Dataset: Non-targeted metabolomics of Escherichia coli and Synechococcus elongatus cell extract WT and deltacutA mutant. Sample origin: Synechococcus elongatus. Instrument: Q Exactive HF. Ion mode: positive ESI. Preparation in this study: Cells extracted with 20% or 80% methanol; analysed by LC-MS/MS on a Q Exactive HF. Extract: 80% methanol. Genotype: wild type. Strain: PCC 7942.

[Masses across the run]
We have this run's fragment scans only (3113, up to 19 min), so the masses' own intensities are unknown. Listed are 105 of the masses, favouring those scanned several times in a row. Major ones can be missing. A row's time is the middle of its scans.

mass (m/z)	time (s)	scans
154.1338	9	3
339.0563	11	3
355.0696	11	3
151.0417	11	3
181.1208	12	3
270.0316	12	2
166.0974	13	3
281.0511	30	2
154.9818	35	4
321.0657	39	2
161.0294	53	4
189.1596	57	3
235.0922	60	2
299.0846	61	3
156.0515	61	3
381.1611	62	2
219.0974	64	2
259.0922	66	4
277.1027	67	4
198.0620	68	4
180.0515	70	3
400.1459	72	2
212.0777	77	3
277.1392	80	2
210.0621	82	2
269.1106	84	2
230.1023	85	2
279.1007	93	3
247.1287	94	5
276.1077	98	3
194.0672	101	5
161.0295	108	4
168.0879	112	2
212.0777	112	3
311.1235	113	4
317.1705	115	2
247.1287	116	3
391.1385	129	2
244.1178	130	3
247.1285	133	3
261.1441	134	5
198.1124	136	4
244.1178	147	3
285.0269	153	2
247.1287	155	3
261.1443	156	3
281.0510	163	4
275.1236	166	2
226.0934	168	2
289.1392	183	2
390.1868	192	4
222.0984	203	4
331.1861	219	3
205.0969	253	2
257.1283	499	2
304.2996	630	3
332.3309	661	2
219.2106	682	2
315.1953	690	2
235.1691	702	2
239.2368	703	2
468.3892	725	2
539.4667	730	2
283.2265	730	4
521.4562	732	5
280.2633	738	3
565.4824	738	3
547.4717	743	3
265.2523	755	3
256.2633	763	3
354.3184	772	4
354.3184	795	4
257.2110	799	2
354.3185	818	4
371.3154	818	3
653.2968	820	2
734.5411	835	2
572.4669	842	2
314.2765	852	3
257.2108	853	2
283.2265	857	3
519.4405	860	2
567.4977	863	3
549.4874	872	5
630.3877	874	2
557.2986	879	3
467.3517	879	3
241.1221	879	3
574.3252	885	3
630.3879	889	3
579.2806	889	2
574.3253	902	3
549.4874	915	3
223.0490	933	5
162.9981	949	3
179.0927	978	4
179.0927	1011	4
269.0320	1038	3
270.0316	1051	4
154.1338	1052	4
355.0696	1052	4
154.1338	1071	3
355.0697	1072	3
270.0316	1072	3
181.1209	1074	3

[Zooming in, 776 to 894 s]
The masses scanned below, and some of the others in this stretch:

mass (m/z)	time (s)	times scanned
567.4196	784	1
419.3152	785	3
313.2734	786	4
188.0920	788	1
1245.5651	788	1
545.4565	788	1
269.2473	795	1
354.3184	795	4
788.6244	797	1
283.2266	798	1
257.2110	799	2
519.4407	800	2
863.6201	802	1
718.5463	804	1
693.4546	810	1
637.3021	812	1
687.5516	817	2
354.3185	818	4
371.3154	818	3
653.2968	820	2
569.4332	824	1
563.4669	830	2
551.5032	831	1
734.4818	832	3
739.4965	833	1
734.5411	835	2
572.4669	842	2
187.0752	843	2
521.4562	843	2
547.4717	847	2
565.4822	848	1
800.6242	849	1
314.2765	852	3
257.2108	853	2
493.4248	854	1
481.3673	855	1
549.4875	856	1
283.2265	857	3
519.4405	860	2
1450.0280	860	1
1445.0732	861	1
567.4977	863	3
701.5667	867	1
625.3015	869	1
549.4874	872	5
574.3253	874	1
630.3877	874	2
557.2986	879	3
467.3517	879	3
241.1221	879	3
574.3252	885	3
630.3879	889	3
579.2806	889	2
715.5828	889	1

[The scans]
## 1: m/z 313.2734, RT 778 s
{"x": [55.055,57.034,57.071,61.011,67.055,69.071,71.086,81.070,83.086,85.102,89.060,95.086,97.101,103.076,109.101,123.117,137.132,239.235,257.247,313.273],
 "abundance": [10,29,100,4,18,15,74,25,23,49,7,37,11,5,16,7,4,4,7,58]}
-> Likely the lipid MG 16:0 (C19H38O4, [M+H-H2O]+). (p = 0.84).
Annotated peaks:
  55.055 = C4H7+
  57.034 = C3H5O+
  57.071 = C4H9+
  67.055 = C5H7+
  69.071 = C5H9+
  71.086 = C5H11+
  81.070 = C6H9+
  83.086 = C6H11+
  85.102 = C6H13+
  95.086 = C7H11+
  97.101 = C7H13+
  103.076 = C5H11O2+
  109.101 = C8H13+
  123.117 = C9H15+
  257.247 = C16H33O2+ (C3H4O lost)
  313.273 = C19H37O3+ (precursor)

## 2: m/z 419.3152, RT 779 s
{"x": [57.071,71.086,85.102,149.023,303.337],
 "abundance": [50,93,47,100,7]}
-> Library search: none. No formula scored well. By mass alone: 149.023 C8H5O3+, 85.102 C6H13+, 71.086 C5H11+.

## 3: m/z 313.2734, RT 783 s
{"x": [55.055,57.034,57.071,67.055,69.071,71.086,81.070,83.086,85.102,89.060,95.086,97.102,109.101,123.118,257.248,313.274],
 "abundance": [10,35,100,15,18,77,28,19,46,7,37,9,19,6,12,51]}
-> Likely the lipid MG 16:0 (C19H38O4, [M+H-H2O]+). (p = 0.84).
Annotated peaks:
  55.055 = C4H7+
  57.034 = C3H5O+
  57.071 = C4H9+
  67.055 = C5H7+
  69.071 = C5H9+
  71.086 = C5H11+
  81.070 = C6H9+
  83.086 = C6H11+
  85.102 = C6H13+
  95.086 = C7H11+
  97.102 = C7H13+
  109.101 = C8H13+
  123.118 = C9H15+
  257.248 = C16H33O2+ (C3H4O lost)
  313.274 = C19H37O3+ (precursor)

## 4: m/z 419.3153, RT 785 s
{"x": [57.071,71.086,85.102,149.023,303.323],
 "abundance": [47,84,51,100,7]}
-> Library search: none. Candidate ion formulas, none certain: C26H43O4+, score 0.80. The first would be C26H42O4 as [M+H]+. Under C26H43O4+: fragment formulas: 149.023 C8H5O3+, 85.102 C6H13+, 71.086 C5H11+, 57.071 C4H9+.

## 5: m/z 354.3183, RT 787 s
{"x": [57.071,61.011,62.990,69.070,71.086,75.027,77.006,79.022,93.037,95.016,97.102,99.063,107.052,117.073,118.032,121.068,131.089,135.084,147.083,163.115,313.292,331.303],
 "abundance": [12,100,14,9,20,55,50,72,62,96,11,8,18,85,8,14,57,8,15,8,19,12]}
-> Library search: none. No formula scored well. By mass alone: 97.102 C7H13+, 71.086 C5H11+, 69.070 C5H9+.

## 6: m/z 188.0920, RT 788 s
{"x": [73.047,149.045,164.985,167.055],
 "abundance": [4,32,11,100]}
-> Likely siloxane background ion. (p = 0.95)

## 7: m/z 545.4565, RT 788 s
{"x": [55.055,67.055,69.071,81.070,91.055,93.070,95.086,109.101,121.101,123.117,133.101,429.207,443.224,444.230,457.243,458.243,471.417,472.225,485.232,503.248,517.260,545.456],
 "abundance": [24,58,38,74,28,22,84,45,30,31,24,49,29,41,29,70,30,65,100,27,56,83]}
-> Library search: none. No formula scored well. By mass alone: 133.101 C10H13+, 123.117 C9H15+, 121.101 C9H13+, 109.101 C8H13+, 95.086 C7H11+, 93.070 C7H9+, 91.055 C7H7+, 81.070 C6H9+, 67.055 C5H7+.

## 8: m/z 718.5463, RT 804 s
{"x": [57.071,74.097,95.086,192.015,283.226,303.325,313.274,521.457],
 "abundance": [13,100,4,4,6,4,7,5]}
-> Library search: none. Candidate ion formulas, none certain: C39H76NO10+, score 0.79. The first would be C39H75NO10 as [M+H]+. Under C39H76NO10+: peaks explained: 521.457 C33H61O4+, 313.274 C19H37O3+, 192.015 C5H6NO7+, 95.086 C7H11+, 74.097 C4H12N+, 57.071 C4H9+.

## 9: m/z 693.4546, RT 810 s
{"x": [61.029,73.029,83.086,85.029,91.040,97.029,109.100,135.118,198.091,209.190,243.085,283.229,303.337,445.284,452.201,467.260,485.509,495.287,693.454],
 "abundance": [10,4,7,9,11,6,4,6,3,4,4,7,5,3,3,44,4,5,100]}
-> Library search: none. No formula scored well. By mass alone: 97.029 C5H5O2+, 91.040 C3H7O3+, 85.029 C4H5O2+, 73.029 C3H5O2+.

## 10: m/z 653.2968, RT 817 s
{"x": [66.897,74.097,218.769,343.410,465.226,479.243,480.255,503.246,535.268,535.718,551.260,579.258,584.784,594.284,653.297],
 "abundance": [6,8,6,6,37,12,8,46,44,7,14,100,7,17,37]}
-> Ion C37H41N4O7+, likely [M+H]+ of C37H40N4O7; structure open. (p = 0.93).
Annotated peaks:
  74.097 = C4H12N+
  465.226 = C26H31N3O5+•
  480.255 = C32H34NO3+
  503.246 = C32H31N4O2+
  535.268 = C30H37N3O6+•
  594.284 = C35H38N4O5+•
  653.297 = C37H41N4O7+ (precursor)
Candidates for C37H40N4O7 [M+H]+, with the chance of each:
  C=Cc1c(C)c2cc3nc(c4c5nc(cc6[nH]c(cc1[nH]2)c(C)c6CC)C(C)=C5C(=O)OC4(OC)C(=O)OC)C(CCC(=O)OC)C3C 0.30
  C=Cc1c2[nH]c(c1C)C=C1N=C(C(=C(O)C(=O)OC)C3=NC(=CC4=NC(=C2)C(C)=C4CC)C(C)=C3C(=O)OC)C(CCC(=O)OC)C1C 0.24
  CCC1=C(C=O)c2cc3[nH]c(cc4nc(c5c6[nH]c(cc1n2)c(C)c6C(=O)C5(OC)C(=O)OC)C(CCC(=O)OC)C4C)c(C)c3CC (in silico) 0.03
  something else 0.43

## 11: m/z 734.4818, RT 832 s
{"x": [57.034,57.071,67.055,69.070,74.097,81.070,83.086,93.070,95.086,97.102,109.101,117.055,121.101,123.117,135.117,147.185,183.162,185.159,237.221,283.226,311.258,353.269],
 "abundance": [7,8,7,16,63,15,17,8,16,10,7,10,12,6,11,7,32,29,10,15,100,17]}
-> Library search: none. No formula scored well. By mass alone: 135.117 C10H15+, 123.117 C9H15+, 121.101 C9H13+, 117.055 C5H9O3+, 109.101 C8H13+, 97.102 C7H13+, 95.086 C7H11+, 93.070 C7H9+, 83.086 C6H11+, 81.070 C6H9+, 74.097 C4H12N+, 69.070 C5H9+, 67.055 C5H7+.

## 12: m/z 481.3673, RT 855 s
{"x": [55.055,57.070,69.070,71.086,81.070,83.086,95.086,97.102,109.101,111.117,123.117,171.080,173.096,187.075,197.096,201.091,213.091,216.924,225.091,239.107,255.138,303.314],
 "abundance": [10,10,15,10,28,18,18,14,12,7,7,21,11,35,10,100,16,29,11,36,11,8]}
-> Best ion formula, uncertain: C32H49O3+. (p = 0.80).
Annotated peaks:
  55.055 = C4H7+
  57.070 = C4H9+
  69.070 = C5H9+
  71.086 = C5H11+
  81.070 = C6H9+
  83.086 = C6H11+
  95.086 = C7H11+
  97.102 = C7H13+
  109.101 = C8H13+
  111.117 = C8H15+
  123.117 = C9H15+
  171.080 = C12H11O+
  173.096 = C12H13O+
  187.075 = C12H11O2+
  197.096 = C14H13O+
  201.091 = C13H13O2+
  213.091 = C14H13O2+
  225.091 = C15H13O2+
  239.107 = C16H15O2+
  255.138 = C17H19O2+

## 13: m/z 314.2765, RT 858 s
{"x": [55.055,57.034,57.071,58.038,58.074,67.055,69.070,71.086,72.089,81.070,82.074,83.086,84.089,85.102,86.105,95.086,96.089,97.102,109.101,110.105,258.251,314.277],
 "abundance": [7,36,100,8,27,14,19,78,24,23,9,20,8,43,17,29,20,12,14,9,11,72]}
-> Tentatively the lipid MG 16:0 (C19H38O4, [M+H-H2O]+). The selected precursor is its M+1 isotope peak. (p = 0.69)

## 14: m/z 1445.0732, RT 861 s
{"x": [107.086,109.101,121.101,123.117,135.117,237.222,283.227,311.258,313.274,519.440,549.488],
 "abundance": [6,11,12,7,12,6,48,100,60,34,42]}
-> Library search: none. No formula scored well. By mass alone: 123.117 C9H15+, 121.101 C9H13+, 109.101 C8H13+, 107.086 C8H11+.

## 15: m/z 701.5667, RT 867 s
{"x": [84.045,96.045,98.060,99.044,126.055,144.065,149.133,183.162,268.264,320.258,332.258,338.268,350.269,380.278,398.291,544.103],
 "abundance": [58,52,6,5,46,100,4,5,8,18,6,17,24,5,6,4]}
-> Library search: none. Candidate ion formulas, none certain: C39H77N2O8+, score 0.52. Under C39H77N2O8+: fragments: 398.291 C22H40NO5+, 350.269 C21H36NO3+, 332.258 C21H34NO2+, 268.264 C17H34NO+, 149.133 C11H17+, 144.065 C6H10NO3+, 126.055 C6H8NO2+, 99.044 C5H7O2+, 98.060 C5H8NO+, 96.045 C5H6NO+, 84.045 C4H6NO+.

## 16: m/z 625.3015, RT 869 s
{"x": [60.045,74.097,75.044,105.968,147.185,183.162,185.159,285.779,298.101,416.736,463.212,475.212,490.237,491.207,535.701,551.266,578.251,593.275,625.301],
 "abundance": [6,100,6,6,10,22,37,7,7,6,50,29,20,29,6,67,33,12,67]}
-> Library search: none. No formula scored well. By mass alone: 75.044 C3H7O2+, 74.097 C4H12N+.

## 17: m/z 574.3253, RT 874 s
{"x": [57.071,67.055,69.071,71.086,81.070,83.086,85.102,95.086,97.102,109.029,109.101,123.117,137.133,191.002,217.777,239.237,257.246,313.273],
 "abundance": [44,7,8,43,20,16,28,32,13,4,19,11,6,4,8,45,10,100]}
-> Ion formula C25H52NO11S+; adduct and structure open. (p = 0.98).
Annotated peaks:
  57.071 = C4H9+
  67.055 = C5H7+
  69.071 = C5H9+
  71.086 = C5H11+
  81.070 = C6H9+
  83.086 = C6H11+
  85.102 = C6H13+
  95.086 = C7H11+
  97.102 = C7H13+
  109.029 = C6H5O2+
  109.101 = C8H13+
  123.117 = C9H15+
  137.133 = C10H17+
  191.002 = C6H7O5S+
  239.237 = C16H31O+

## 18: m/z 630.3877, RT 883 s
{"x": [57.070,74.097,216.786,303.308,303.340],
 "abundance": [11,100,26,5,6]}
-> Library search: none. No formula scored well. By mass alone: 74.097 C4H12N+, 57.070 C4H9+.

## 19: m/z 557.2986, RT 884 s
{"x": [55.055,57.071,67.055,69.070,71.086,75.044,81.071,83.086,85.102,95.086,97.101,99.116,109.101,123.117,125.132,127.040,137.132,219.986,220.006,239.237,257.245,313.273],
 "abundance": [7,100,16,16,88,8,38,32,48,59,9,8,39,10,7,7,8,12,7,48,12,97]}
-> Likely the lipid SQMG 16:0 (C25H48O11S, [M+H]+). (p = 0.73).
Annotated peaks:
  55.055 = C4H7+
  57.071 = C4H9+
  67.055 = C5H7+
  69.070 = C5H9+
  71.086 = C5H11+
  75.044 = C3H7O2+
  81.071 = C6H9+
  83.086 = C6H11+
  85.102 = C6H13+
  95.086 = C7H11+
  97.101 = C7H13+
  99.116 = C7H15+
  109.101 = C8H13+
  123.117 = C9H15+
  125.132 = C9H17+
  127.040 = C6H7O3+
  219.986 = C6H4O9+•
  239.237 = C16H31O+

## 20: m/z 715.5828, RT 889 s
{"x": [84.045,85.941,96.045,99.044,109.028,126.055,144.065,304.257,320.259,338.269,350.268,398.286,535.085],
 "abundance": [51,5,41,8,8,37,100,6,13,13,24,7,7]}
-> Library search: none. No formula scored well. By mass alone: 126.055 C6H8NO2+, 99.044 C5H7O2+, 96.045 C5H6NO+, 84.045 C4H6NO+.

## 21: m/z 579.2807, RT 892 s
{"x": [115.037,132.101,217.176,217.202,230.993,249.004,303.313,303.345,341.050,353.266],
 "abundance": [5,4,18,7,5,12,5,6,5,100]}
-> Ion formula C25H48NaO11S+; adduct and structure open.

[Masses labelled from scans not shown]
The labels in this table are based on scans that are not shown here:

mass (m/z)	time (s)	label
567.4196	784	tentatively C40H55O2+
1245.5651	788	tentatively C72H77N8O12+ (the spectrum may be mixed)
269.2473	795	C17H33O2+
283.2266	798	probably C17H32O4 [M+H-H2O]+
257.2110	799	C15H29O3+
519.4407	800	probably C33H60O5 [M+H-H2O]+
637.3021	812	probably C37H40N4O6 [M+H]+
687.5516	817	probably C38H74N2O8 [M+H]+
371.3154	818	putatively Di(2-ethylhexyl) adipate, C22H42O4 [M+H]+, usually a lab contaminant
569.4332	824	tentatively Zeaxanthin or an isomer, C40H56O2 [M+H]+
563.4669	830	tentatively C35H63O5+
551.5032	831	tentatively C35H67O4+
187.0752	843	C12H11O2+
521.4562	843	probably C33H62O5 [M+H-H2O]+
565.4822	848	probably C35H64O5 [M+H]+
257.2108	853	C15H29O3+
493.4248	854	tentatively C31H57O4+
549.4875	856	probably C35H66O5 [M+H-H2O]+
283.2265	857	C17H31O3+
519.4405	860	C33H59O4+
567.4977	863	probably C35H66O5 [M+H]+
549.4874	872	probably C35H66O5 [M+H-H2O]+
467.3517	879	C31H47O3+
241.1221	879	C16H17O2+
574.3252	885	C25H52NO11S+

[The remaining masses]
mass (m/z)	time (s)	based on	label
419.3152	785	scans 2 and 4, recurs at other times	unknown (perhaps background, or a peak's tail)
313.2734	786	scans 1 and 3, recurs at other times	likely MG 16:0, C19H38O4 [M+H-H2O]+ (perhaps background, or a peak's tail)
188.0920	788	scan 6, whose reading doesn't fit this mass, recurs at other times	unknown (perhaps background, or a peak's tail)
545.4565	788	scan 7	unknown
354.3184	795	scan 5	unknown
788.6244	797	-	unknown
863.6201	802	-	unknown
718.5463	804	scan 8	unknown
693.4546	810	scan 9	unknown
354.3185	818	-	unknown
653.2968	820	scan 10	probably C37H40N4O7 [M+H]+
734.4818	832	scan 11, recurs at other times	unknown (perhaps background, or a peak's tail)
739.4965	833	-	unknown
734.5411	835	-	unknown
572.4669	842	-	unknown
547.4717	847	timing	probably [M+H-H2O]+ of the molecule that gives 565.4822 (C35H64O5)
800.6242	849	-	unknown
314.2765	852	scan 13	perhaps an isotope peak of C19H37O3+
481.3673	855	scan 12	tentatively C32H49O3+
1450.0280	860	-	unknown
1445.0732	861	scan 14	unknown
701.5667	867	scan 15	unknown
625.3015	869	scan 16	unknown
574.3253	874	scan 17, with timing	probably [M+NH4]+ of the molecule that gives 557.2986 (likely SQMG 16:0)
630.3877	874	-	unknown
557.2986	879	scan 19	likely SQMG 16:0, C25H48O11S [M+H]+
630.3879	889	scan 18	unknown
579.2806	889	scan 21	probably C25H48NaO11S+
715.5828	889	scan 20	unknown

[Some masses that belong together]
- At 848 s, 2 masses probably come from one molecule, C35H64O5: 565.4822 [M+H]+ and 547.4717 [M+H-H2O]+.
- At 879 s, 2 masses probably come from one molecule, likely SQMG 16:0 (C25H48O11S): 557.2986 [M+H]+ and 574.3253 [M+NH4]+.